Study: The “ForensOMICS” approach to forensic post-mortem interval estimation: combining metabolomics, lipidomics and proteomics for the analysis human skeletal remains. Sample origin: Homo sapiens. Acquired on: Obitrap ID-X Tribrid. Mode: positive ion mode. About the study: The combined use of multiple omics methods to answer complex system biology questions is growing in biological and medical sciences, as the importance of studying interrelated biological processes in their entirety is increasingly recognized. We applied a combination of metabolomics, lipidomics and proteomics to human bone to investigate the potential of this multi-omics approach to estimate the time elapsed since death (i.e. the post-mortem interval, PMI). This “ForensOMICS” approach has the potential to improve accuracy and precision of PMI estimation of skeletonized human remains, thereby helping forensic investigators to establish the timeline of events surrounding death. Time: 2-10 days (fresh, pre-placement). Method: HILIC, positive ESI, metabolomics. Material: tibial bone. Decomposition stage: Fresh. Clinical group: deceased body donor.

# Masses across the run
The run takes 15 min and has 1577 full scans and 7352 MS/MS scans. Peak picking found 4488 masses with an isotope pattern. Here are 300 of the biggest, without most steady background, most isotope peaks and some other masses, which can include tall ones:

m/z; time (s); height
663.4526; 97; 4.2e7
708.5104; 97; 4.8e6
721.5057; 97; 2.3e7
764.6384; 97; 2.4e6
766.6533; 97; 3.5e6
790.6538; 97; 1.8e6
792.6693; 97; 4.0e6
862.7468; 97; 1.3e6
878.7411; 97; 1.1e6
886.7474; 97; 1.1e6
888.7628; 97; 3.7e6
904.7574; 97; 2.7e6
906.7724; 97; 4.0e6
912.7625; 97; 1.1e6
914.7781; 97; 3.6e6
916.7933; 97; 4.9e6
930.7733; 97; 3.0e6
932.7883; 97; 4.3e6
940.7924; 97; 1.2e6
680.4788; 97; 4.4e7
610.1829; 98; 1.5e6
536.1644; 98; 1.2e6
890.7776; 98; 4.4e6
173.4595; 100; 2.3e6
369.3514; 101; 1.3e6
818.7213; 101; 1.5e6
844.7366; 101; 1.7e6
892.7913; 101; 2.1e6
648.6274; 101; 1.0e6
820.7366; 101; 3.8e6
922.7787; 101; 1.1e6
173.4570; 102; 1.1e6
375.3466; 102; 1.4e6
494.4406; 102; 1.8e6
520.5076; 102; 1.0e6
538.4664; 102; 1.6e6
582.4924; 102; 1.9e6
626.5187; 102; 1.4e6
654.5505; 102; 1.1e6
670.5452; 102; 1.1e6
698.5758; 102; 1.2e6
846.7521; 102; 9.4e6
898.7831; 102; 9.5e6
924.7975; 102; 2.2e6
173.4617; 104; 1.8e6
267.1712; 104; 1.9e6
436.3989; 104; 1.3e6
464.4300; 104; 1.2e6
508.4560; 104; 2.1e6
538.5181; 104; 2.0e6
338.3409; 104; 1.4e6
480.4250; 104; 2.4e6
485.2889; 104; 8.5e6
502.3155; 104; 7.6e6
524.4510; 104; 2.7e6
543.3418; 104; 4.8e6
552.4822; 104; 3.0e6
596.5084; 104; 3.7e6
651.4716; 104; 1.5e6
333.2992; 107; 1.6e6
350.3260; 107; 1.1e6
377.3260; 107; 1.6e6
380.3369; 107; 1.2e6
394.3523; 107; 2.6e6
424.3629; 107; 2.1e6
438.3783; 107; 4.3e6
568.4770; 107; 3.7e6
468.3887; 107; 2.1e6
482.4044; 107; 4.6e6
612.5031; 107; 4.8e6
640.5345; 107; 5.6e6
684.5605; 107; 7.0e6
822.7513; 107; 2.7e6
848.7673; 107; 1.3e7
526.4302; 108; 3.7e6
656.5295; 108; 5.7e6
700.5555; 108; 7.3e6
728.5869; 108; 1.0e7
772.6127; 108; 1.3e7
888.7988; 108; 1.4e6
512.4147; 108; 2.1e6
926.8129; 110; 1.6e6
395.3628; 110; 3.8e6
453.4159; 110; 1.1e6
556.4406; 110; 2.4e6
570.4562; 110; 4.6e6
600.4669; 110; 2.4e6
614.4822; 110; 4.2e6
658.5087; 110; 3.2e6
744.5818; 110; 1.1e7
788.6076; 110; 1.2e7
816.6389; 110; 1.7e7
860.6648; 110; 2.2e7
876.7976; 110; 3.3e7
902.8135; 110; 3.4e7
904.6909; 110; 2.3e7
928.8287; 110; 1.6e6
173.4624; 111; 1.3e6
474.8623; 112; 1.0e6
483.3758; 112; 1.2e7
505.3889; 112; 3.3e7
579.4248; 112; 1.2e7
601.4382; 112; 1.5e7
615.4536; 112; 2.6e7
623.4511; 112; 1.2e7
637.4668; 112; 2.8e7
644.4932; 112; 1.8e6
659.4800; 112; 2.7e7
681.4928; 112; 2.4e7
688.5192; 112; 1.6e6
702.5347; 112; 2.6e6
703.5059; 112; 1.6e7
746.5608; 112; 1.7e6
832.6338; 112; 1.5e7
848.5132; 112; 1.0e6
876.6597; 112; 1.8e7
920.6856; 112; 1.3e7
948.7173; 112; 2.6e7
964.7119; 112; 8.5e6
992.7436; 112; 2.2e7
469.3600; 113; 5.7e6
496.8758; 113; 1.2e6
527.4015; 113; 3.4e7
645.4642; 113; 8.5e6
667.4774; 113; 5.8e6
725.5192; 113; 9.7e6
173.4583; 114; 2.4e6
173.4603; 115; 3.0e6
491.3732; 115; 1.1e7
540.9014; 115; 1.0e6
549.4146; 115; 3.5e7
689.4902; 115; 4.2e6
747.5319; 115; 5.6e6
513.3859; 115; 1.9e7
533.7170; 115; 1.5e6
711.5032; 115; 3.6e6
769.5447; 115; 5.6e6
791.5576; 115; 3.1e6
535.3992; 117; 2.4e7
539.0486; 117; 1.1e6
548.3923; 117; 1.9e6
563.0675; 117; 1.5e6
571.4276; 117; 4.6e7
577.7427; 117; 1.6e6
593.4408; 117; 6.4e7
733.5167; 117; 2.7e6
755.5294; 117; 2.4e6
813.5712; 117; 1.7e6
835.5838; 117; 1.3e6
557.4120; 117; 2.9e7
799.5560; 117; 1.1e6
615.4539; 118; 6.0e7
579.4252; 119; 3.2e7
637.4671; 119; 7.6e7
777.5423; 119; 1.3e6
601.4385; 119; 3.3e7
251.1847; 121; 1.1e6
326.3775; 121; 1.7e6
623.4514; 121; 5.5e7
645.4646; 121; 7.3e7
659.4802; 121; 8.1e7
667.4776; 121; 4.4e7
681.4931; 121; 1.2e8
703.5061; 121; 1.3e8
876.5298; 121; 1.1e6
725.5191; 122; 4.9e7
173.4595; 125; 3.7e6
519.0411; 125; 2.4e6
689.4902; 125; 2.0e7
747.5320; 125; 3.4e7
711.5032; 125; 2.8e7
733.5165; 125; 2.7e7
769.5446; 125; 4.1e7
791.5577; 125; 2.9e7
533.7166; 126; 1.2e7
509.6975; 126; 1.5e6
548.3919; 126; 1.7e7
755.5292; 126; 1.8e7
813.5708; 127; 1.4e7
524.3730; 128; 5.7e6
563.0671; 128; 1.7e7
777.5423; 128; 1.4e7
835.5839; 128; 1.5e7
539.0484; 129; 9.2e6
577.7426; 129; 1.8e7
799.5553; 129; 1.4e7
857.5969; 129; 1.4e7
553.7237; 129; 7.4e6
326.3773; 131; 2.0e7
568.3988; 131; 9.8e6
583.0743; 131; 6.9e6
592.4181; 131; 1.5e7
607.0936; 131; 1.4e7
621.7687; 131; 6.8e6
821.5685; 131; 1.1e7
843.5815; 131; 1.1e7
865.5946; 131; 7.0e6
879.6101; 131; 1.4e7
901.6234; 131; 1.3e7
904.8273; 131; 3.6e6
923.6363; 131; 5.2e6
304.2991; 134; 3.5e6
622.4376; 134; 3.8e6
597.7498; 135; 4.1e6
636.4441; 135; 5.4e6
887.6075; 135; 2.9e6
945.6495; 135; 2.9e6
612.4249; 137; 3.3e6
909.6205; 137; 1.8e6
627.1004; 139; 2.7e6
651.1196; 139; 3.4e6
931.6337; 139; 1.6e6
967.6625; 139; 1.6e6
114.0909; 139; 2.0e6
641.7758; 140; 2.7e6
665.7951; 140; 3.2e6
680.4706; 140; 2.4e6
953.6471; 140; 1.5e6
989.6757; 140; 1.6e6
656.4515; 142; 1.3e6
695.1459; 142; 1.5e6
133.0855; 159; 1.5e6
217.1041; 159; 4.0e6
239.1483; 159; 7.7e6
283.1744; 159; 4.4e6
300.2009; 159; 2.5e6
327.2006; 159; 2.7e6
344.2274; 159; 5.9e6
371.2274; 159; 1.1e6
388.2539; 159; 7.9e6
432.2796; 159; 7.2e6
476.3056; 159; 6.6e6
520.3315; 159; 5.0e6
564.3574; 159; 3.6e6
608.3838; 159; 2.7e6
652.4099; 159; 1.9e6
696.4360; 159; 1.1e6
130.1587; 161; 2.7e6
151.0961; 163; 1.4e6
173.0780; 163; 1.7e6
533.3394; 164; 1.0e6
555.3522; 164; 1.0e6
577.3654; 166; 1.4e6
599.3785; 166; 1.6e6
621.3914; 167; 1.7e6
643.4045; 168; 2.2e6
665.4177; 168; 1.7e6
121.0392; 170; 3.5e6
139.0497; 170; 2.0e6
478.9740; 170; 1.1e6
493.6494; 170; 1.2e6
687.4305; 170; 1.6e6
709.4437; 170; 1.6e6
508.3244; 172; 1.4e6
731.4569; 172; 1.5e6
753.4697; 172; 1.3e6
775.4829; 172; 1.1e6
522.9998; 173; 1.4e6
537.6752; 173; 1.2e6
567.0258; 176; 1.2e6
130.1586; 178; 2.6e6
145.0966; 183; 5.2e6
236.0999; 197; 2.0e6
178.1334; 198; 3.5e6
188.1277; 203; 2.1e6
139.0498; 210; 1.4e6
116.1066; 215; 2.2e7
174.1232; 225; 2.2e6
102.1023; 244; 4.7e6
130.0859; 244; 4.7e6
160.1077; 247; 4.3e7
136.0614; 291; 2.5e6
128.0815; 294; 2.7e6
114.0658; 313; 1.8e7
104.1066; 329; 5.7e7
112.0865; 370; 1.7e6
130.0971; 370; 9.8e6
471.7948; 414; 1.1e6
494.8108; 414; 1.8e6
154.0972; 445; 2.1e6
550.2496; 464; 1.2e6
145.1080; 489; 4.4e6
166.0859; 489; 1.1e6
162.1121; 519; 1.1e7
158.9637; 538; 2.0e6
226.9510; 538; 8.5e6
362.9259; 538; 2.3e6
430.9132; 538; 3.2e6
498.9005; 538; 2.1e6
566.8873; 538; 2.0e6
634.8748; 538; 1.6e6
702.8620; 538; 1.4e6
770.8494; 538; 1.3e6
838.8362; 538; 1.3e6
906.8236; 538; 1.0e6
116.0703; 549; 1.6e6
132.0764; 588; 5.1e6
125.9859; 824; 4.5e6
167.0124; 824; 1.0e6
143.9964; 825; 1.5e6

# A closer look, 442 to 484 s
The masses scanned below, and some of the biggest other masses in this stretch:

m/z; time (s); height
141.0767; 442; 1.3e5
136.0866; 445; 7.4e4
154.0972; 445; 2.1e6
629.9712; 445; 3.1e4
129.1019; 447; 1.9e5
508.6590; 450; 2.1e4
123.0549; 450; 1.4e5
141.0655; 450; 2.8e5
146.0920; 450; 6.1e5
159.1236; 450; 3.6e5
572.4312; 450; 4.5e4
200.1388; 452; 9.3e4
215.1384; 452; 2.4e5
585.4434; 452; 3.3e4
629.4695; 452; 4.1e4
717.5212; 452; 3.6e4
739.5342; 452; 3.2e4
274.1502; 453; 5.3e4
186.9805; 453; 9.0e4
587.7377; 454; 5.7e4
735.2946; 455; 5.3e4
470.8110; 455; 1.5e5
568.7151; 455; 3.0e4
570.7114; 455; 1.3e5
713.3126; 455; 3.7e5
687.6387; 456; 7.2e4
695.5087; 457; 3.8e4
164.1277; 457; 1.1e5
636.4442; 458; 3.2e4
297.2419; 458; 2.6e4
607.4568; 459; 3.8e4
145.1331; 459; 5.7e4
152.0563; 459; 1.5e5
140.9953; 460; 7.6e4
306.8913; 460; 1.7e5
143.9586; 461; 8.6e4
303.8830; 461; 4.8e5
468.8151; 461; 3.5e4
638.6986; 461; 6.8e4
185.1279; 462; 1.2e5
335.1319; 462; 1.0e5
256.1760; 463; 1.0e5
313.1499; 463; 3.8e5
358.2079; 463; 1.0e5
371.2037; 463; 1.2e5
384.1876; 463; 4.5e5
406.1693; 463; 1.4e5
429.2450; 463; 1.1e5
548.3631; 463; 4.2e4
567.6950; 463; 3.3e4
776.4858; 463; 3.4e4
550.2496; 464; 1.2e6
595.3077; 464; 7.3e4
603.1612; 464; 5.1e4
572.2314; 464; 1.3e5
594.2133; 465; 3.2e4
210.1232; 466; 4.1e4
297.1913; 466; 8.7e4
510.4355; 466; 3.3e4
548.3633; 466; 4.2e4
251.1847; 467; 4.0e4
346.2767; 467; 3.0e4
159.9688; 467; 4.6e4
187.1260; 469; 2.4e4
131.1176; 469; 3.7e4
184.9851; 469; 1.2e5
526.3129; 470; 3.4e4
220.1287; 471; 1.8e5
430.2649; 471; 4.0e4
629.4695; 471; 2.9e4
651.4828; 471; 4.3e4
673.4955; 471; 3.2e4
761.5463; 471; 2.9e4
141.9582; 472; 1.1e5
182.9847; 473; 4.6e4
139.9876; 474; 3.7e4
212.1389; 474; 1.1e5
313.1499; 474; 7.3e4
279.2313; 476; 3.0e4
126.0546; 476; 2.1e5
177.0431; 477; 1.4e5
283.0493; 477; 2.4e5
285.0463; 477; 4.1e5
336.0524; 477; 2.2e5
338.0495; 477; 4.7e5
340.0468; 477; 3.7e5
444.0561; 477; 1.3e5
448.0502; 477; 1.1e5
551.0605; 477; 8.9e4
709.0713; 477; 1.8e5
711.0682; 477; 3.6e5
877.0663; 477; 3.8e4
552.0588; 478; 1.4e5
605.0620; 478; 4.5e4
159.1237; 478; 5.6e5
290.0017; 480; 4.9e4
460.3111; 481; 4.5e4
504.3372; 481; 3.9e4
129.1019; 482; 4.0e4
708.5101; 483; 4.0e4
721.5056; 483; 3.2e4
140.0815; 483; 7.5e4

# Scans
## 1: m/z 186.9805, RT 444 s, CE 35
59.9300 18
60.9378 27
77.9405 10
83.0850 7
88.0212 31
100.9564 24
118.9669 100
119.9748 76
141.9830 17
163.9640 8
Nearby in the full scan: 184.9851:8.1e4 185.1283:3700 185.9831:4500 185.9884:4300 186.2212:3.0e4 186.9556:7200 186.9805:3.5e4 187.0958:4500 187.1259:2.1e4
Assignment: Likely inorganic or metal-containing ion.

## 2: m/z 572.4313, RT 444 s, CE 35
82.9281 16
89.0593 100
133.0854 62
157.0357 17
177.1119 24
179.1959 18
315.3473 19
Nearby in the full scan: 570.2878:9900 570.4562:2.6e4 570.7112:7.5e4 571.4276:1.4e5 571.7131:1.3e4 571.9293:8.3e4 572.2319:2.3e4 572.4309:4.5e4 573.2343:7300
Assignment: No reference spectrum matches. No formula scored well. The spectrum may be mixed.

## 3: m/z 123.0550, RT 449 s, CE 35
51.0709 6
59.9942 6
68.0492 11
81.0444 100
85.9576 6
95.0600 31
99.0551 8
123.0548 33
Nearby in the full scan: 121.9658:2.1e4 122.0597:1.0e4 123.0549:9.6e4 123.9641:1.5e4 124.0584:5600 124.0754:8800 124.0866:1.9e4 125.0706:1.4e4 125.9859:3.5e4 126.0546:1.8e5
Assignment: Peaks explained: 95.0600 C5H7N2+, 81.0444 C4H5N2+. The ion is C6H7N2O+.

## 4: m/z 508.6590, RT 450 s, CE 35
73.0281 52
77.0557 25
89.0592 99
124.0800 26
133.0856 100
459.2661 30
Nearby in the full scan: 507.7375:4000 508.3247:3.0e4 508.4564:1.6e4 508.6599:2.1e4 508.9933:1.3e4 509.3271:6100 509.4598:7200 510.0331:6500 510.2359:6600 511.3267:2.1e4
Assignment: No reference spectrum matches. No formula scored well. The spectrum may be mixed.

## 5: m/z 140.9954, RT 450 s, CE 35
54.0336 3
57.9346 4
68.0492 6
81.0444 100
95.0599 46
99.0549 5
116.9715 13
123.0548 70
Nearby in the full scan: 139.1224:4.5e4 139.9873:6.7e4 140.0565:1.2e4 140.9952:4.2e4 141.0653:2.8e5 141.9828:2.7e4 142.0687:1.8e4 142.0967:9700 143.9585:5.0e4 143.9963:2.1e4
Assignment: Likely inorganic or metal-containing ion. This scan alone may not settle the call. The spectrum may be mixed.

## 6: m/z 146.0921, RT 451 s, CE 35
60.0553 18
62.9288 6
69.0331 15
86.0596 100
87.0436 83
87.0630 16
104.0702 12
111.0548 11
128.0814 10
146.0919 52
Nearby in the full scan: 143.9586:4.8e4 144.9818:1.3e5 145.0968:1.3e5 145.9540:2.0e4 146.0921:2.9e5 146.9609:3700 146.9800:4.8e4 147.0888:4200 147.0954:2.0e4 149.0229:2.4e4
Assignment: C5H12N3O2+; most likely C5H11N3O2 as [M+H]+. No structure assigned.
Chance of each structure for C5H11N3O2 [M+H]+: 4-guanidinobutanoic acid, NC(N)=NCCCC(=O)O (40%); 4-(hydrazinylmethylideneamino)butanoic acid, NN=CNCCCC(=O)O (9%); something else (51%)

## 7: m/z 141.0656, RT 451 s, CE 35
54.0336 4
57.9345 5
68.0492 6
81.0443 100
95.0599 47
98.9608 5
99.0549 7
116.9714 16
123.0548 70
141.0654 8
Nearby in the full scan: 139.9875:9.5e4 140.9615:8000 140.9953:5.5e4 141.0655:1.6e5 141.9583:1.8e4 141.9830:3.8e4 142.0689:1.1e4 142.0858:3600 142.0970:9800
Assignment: Tentatively imidazole propionate, O=C(O)CCc1c[nH]cn1 (C6H8N2O2, [M+H]+).
Chance of each structure for C6H8N2O2 [M+H]+: imidazole propionate, O=C(O)CCc1c[nH]cn1 (52%); 2-(1,2-dihydropyrazin-2-yl)acetic acid, O=C(O)CC1C=NC=CN1 (5%); something else (43%)

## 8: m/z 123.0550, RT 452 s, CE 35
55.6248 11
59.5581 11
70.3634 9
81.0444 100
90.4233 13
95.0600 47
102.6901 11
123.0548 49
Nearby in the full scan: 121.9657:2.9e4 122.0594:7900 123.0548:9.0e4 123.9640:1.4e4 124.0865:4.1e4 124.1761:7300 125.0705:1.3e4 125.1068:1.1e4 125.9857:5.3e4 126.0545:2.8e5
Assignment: Comes out with scan 7, and the two masses fit one molecule, C6H8N2O2, as [M+H]+ there and [M+H-H2O]+ here. So this ion is probably C6H7N2O+.
Chance of each structure: 2-Acetylpyrazine, CC(=O)c1cnccn1 as [M+H]+ (11%); imidazole propionate, O=C(O)CCc1c[nH]cn1 as [M+H-H2O]+ (5%); 1-pyrimidin-2-ylethenol, C=C(O)c1ncccn1 as [M+H]+ (4%); something else (80%)

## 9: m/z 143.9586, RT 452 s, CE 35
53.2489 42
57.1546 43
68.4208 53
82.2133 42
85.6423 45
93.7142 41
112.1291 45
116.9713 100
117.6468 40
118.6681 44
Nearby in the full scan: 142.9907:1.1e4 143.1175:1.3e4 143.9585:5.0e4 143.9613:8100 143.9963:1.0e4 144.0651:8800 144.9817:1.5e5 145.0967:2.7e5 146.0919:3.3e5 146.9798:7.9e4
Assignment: Likely inorganic or metal-containing ion. This scan alone may not settle the call.

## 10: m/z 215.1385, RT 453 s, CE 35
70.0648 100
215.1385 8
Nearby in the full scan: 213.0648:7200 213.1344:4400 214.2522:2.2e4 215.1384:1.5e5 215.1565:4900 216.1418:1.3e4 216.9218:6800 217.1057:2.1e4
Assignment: Best ion formula, uncertain: C10H19N2O3+.

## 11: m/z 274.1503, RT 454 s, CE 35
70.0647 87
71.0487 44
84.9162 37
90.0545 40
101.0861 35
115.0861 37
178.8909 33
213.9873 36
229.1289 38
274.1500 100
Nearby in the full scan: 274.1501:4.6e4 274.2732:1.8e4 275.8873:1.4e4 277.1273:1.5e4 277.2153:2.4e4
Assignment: The ion is C10H20N5O4+. This scan alone may not settle the call.

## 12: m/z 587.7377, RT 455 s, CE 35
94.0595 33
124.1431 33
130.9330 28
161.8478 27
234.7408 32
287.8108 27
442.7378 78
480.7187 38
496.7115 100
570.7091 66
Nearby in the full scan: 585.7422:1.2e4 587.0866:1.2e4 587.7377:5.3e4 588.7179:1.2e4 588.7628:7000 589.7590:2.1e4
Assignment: Likely inorganic or metal-containing ion.

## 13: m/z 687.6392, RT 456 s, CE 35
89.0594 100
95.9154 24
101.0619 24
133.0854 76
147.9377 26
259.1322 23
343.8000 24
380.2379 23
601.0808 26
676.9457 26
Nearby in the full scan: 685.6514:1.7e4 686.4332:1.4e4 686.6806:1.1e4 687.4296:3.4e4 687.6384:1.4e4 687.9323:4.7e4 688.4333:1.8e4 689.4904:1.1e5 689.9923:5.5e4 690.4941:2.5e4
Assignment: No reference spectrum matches. No formula scored well. The spectrum may be mixed.

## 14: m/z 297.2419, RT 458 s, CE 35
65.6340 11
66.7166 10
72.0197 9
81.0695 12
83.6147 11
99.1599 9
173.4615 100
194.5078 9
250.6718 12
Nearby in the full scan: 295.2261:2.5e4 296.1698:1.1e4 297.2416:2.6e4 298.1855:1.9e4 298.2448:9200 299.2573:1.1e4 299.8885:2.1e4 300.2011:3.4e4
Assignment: Best ion formula, uncertain: C18H33O3+. This scan alone may not settle the call. Much of the strong signal is not assigned to this ion.

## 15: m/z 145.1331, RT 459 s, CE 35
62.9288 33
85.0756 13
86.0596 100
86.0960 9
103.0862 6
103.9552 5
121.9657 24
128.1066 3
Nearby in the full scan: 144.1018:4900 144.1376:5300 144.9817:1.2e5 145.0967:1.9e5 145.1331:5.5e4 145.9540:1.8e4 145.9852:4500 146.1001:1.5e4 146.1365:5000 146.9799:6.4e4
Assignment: Fragments: 103.0862 C4H11N2O+, 86.0960 C5H12N+, 86.0596 C4H8NO+, 85.0756 C4H9N2+. C7H17N2O+; most likely C7H16N2O as [M+H]+. No structure assigned.

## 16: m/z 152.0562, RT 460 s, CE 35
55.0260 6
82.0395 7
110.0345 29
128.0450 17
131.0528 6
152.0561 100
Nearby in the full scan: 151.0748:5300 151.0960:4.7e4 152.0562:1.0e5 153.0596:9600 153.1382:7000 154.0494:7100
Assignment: Assigned ions: 110.0345 C4H4N3O+, 82.0395 C3H4N3+. The ion is C5H6N5O+.

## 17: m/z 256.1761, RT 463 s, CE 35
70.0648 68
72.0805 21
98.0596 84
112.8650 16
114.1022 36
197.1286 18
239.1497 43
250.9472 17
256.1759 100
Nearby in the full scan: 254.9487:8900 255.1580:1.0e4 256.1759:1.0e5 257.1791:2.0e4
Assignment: C11H22N5O2+; most likely C11H21N5O2 as [M+H]+. No structure assigned. Class: Carboxylic acids and derivatives.
Chance of each structure for C11H21N5O2 [M+H]+: NC(N)=NCCCCNC(=O)C1CCCN1C=O (34%); something else (66%)

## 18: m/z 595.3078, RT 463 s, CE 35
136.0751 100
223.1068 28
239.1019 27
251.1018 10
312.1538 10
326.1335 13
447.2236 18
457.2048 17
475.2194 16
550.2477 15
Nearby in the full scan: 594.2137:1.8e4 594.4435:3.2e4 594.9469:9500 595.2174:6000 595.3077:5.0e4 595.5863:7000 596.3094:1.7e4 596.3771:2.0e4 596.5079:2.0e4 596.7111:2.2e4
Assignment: Fragment formulas: 550.2477 C25H36N5O9+, 223.1068 C11H15N2O3+, 136.0751 C8H10NO+. C27H43N6O9+; most likely C27H39N5O9 as [M+NH4]+. No structure assigned. Class: Polypeptides.

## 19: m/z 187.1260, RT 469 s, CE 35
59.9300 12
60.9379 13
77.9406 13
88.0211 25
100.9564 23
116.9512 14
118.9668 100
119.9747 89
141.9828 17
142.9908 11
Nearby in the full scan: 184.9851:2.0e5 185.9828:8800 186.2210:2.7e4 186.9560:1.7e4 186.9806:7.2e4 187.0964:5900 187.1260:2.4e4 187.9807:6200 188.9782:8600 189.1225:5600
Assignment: Best ion formula, uncertain: C9H19N2S+. Much of the strong signal is not assigned to this ion. The spectrum may be mixed.

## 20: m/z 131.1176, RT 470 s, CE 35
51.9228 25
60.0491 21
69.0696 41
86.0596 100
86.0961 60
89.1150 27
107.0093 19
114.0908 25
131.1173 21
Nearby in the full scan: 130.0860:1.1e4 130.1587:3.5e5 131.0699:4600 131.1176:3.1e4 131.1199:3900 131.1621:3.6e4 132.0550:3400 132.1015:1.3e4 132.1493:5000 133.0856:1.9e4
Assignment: Assigned ions: 86.0961 C5H12N+, 86.0596 C4H8NO+. C6H15N2O+; most likely C6H14N2O as [M+H]+. No structure assigned. Class: Carboxylic acids and derivatives. The spectrum may be mixed.
Chance of each structure for C6H14N2O [M+H]+: N-(5-aminopentyl)formamide, NCCCCCNC=O (34%); something else (66%)

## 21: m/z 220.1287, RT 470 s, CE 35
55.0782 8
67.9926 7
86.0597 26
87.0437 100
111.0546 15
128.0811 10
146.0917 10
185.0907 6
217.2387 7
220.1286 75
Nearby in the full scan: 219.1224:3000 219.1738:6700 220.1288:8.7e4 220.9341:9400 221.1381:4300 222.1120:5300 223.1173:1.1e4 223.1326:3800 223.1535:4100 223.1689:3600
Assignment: Assigned product ions: 146.0917 C5H12N3O2+, 111.0546 C5H7N2O+, 87.0437 C4H7O2+, 86.0597 C4H8NO+. C8H18N3O4+; most likely C8H17N3O4 as [M+H]+. No structure assigned.
Chance of each structure for C8H17N3O4 [M+H]+: NC(N)=NCCCC(=O)OCC(O)CO (in silico) (19%); NC(N)=NCCCC(=O)OC(CO)CO (in silico) (4%); something else (77%)

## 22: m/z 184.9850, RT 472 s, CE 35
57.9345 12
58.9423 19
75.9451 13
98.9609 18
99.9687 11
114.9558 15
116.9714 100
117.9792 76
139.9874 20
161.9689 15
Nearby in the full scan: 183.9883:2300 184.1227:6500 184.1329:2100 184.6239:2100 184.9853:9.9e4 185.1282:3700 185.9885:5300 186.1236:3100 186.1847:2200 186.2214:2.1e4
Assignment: Likely inorganic or metal-containing ion.

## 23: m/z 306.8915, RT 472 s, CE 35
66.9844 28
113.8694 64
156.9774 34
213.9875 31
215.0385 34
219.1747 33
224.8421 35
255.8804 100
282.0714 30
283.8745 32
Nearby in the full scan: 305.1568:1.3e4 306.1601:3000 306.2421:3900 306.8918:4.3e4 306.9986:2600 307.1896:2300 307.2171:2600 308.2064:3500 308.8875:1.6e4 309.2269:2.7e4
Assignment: Likely inorganic or metal-containing ion. This scan alone may not settle the call.

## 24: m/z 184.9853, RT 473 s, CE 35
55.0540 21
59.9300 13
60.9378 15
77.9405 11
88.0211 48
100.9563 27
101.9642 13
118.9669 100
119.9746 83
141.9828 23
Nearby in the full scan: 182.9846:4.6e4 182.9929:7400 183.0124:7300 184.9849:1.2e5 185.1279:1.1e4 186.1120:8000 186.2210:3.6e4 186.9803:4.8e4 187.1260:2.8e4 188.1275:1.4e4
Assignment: Likely inorganic or metal-containing ion.

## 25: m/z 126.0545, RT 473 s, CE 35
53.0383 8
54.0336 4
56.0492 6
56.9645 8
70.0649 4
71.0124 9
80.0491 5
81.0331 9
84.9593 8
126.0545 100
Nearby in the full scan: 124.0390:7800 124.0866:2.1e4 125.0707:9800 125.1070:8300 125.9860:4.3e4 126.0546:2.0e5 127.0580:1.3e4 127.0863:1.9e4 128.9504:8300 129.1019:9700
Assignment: Assigned product ions: 81.0331 C5H5O+, 71.0124 C3H3O2+, 56.0492 C3H6N+, 53.0383 C4H5+. C6H8NO2+; most likely C6H7NO2 as [M+H]+. No structure assigned.
Chance of each structure for C6H7NO2 [M+H]+: 7-methyl-4H-1,4-oxazepin-5-one, CC1=CC(=O)NC=CO1 (9%); 2-methyl-4H-1,4-oxazepin-5-one, CC1=CNC(=O)C=CO1 (6%); Cc1occc(=O)c1N (in silico) (4%); 2-methyl-1,4-oxazepin-6-ol, CC1=CN=CC(O)=CO1 (3%); Cc1c(N)occc1=O (in silico) (3%); something else (75%)

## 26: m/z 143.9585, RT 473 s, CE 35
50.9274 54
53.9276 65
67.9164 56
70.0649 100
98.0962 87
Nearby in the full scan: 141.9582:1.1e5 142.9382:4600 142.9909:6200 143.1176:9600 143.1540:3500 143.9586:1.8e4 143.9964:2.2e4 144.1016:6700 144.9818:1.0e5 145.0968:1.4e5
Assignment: Likely inorganic or metal-containing ion. This scan alone may not settle the call. The spectrum may be mixed.

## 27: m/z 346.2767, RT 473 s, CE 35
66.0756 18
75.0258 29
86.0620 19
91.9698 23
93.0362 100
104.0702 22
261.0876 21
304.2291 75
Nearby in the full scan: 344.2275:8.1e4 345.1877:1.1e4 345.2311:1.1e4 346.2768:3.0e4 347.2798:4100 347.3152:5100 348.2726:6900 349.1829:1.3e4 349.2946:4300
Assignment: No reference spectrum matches. Ranked ion formulas (unconfirmed): C19H40NO2S+ 0.13. Precursor loses C3H6 to 304.2291.

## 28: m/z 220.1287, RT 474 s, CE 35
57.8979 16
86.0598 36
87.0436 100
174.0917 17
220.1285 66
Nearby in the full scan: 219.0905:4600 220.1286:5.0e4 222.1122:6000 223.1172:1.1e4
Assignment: Best ion formula, uncertain: C8H18N3O4+.

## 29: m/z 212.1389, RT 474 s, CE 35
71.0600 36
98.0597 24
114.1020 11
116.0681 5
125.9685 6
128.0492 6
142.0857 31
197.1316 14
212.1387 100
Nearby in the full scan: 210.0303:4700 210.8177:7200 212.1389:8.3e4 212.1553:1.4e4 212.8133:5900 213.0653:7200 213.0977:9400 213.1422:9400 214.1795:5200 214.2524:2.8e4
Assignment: Fragment formulas: 142.0857 C7H12NO2+, 114.1020 C5H12N3+, 98.0597 C5H8NO+, 71.0600 C3H7N2+. The ion is C10H18N3O2+.

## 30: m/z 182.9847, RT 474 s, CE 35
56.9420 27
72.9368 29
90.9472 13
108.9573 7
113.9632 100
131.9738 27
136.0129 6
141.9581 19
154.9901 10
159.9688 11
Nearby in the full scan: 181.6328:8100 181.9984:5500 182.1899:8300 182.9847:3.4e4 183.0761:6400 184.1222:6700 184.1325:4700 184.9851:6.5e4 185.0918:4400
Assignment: Likely inorganic or metal-containing ion.

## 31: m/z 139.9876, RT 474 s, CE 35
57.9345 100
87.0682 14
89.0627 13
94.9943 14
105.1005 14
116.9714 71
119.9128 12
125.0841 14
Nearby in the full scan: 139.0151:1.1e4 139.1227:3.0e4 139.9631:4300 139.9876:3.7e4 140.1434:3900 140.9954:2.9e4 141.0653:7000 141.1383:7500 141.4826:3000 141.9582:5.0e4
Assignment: Likely inorganic or metal-containing ion.

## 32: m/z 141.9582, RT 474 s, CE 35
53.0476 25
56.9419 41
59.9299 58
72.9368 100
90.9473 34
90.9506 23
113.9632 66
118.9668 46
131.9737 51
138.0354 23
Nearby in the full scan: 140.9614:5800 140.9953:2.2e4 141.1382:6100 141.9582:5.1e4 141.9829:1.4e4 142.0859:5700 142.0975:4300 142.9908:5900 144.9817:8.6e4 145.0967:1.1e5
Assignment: Likely inorganic or metal-containing ion.

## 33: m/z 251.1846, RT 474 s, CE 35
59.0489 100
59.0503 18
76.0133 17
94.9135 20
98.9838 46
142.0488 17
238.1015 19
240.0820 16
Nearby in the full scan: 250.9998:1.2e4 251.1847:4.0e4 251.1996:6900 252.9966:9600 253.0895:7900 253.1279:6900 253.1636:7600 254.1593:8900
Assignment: Best ion formula, uncertain: C12H27O5+. This scan alone may not settle the call. Much of the strong signal is not assigned to this ion.

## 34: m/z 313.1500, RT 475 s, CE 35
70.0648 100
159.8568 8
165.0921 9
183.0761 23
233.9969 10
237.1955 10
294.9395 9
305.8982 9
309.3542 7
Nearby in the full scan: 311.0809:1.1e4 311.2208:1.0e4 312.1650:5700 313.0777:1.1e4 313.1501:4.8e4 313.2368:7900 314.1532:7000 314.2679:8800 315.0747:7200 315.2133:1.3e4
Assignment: C13H21N4O5+; most likely C13H20N4O5 as [M+H]+. No structure assigned. This scan alone may not settle the call.

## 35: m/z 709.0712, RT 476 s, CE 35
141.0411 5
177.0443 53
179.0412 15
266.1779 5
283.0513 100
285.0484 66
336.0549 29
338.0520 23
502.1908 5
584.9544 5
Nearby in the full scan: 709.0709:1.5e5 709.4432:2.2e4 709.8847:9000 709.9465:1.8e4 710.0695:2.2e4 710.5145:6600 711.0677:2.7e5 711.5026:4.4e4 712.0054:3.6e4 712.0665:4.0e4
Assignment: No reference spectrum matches. No formula scored well.

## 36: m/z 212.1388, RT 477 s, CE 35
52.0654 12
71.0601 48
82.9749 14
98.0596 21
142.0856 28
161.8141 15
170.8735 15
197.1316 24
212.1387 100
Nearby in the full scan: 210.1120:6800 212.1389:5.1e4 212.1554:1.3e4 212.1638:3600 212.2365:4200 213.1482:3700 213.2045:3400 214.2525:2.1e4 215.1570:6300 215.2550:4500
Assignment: The ion is C10H18N3O2+. This scan alone may not settle the call.

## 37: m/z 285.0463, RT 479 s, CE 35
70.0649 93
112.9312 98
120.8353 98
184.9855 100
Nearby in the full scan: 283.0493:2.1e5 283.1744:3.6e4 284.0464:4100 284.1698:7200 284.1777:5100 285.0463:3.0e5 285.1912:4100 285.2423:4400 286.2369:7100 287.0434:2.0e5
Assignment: Likely inorganic or metal-containing ion.

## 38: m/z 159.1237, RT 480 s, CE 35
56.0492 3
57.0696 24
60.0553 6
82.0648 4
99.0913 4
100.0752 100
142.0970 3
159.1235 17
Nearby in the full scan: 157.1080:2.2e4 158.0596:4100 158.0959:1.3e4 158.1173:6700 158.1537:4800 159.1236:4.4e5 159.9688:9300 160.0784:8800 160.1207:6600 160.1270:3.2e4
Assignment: C6H15N4O+; most likely C6H14N4O as [M+H]+. No structure assigned.

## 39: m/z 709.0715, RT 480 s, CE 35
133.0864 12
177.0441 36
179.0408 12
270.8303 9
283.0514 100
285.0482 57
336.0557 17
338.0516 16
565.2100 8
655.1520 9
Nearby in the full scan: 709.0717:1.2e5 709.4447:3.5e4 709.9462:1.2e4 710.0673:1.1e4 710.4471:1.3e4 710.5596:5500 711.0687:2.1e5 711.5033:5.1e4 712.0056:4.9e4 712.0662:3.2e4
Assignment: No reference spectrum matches. No formula scored well.

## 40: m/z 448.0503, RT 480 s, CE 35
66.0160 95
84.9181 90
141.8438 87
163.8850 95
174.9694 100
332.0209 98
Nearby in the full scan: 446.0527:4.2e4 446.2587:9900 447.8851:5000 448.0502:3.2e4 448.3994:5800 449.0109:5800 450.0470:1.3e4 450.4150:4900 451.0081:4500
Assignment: Likely inorganic or metal-containing ion.

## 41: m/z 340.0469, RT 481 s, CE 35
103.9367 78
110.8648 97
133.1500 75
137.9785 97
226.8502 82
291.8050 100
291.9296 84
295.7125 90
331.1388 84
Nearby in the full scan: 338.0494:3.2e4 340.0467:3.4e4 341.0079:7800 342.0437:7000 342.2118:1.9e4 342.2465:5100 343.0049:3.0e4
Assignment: Likely inorganic or metal-containing ion.

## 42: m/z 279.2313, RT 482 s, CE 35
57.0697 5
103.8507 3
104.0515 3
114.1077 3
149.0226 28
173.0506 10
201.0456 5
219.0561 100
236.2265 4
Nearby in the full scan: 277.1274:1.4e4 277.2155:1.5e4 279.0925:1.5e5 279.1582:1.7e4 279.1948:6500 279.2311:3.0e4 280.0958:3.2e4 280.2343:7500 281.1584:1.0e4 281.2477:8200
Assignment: The ion is C18H31O2+. May be an in-source fragment. The spectrum may be mixed.

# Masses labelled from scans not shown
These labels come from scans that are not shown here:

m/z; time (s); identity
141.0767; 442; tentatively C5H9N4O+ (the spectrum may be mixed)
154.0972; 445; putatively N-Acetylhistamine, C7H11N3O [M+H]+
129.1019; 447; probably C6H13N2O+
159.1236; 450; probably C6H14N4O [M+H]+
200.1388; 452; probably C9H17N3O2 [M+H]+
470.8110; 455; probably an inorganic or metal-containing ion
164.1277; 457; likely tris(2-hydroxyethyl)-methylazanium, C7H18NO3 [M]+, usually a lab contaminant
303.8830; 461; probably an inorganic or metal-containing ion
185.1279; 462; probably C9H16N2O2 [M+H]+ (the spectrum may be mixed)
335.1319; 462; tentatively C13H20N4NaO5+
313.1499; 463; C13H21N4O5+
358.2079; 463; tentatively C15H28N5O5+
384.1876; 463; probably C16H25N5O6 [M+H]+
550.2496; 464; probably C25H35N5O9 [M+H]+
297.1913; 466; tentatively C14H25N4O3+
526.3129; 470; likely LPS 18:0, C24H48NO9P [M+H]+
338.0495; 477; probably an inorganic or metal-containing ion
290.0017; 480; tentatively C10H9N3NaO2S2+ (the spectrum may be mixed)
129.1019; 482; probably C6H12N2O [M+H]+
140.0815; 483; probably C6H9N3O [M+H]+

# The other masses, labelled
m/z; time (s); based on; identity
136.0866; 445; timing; probably [M+H-H2O]+ of the molecule that gives 154.0972 (putatively N-Acetylhistamine)
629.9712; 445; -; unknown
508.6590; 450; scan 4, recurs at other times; unknown (perhaps background, or a peak's tail)
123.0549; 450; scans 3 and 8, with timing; probably [M+H-H2O]+ of the molecule that gives 141.0655 (tentatively imidazole propionate)
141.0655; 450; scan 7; tentatively imidazole propionate, C6H8N2O2 [M+H]+
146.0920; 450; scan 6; probably C5H11N3O2 [M+H]+
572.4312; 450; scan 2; unknown
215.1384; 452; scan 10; tentatively C10H19N2O3+
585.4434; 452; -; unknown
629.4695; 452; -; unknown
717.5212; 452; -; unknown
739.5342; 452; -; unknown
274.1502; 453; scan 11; probably C10H20N5O4+
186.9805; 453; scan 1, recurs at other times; probably an inorganic or metal-containing ion (perhaps background, or a peak's tail)
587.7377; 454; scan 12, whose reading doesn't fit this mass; unknown
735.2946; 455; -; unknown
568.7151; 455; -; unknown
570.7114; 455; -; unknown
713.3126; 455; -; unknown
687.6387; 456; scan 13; unknown
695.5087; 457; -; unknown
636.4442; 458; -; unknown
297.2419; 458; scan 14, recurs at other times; tentatively C18H33O3+ (the spectrum may be mixed) (perhaps background, or a peak's tail)
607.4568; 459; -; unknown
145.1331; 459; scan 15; probably C7H16N2O [M+H]+
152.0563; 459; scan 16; C5H6N5O+
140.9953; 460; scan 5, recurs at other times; probably an inorganic or metal-containing ion (perhaps background, or a peak's tail)
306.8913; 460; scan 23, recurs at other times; probably an inorganic or metal-containing ion (perhaps background, or a peak's tail)
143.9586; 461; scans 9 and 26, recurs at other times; probably an inorganic or metal-containing ion (perhaps background, or a peak's tail)
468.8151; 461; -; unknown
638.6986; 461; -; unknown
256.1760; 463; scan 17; probably C11H21N5O2 [M+H]+
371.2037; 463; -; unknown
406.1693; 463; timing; probably [M+Na]+ of the molecule that gives 384.1876 (C16H25N5O6)
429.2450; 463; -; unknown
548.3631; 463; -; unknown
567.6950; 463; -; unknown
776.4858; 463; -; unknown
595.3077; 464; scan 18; probably C27H39N5O9 [M+NH4]+
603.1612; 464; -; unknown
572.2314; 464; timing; probably [M+Na]+ of the molecule that gives 550.2496 (C25H35N5O9)
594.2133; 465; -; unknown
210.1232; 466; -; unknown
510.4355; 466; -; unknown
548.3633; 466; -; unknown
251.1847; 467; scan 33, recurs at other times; tentatively C12H27O5+ (the spectrum may be mixed) (perhaps background, or a peak's tail)
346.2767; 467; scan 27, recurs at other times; unknown (perhaps background, or a peak's tail)
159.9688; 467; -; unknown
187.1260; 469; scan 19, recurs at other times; tentatively C9H19N2S+ (the spectrum may be mixed) (perhaps background, or a peak's tail)
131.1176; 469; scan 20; probably C6H14N2O [M+H]+ (the spectrum may be mixed)
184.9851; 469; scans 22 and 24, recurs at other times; probably an inorganic or metal-containing ion (perhaps background, or a peak's tail)
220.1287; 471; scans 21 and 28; probably C8H17N3O4 [M+H]+
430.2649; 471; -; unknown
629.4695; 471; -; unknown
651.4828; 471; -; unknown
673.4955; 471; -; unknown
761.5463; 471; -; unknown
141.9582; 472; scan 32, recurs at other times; probably an inorganic or metal-containing ion (perhaps background, or a peak's tail)
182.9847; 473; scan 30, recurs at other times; probably an inorganic or metal-containing ion (perhaps background, or a peak's tail)
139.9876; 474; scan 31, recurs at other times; probably an inorganic or metal-containing ion (perhaps background, or a peak's tail)
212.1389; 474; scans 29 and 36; C10H18N3O2+
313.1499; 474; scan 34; probably C13H20N4O5 [M+H]+
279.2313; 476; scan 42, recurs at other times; probably C18H31O2+ (the spectrum may be mixed) (perhaps background, or a peak's tail)
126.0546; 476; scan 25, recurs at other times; probably C6H7NO2 [M+H]+ (perhaps background, or a peak's tail)
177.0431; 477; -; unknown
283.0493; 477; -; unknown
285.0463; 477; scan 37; probably an inorganic or metal-containing ion
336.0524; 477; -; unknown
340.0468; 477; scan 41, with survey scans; probably an isotope peak of 338.0495
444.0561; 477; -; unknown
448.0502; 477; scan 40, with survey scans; probably an isotope peak of 446.0531
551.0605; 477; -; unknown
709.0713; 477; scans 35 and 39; unknown
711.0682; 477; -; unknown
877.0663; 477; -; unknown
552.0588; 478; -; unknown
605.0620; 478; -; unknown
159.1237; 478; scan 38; probably C6H14N4O [M+H]+
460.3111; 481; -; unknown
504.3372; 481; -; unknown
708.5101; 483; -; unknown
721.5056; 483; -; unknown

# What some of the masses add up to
- At 445 s, 2 masses probably come from one molecule, putatively N-Acetylhistamine (C7H11N3O): 154.0972 [M+H]+ and 136.0866 [M+H-H2O]+.
- At 450 s, 2 masses probably come from one molecule, tentatively imidazole propionate (C6H8N2O2): 141.0655 [M+H]+ and 123.0549 [M+H-H2O]+.
- At 463 s, 2 masses probably come from one molecule, C16H25N5O6: 384.1876 [M+H]+ and 406.1693 [M+Na]+.
- At 464 s, 2 masses probably come from one molecule, C25H35N5O9: 550.2496 [M+H]+ and 572.2314 [M+Na]+.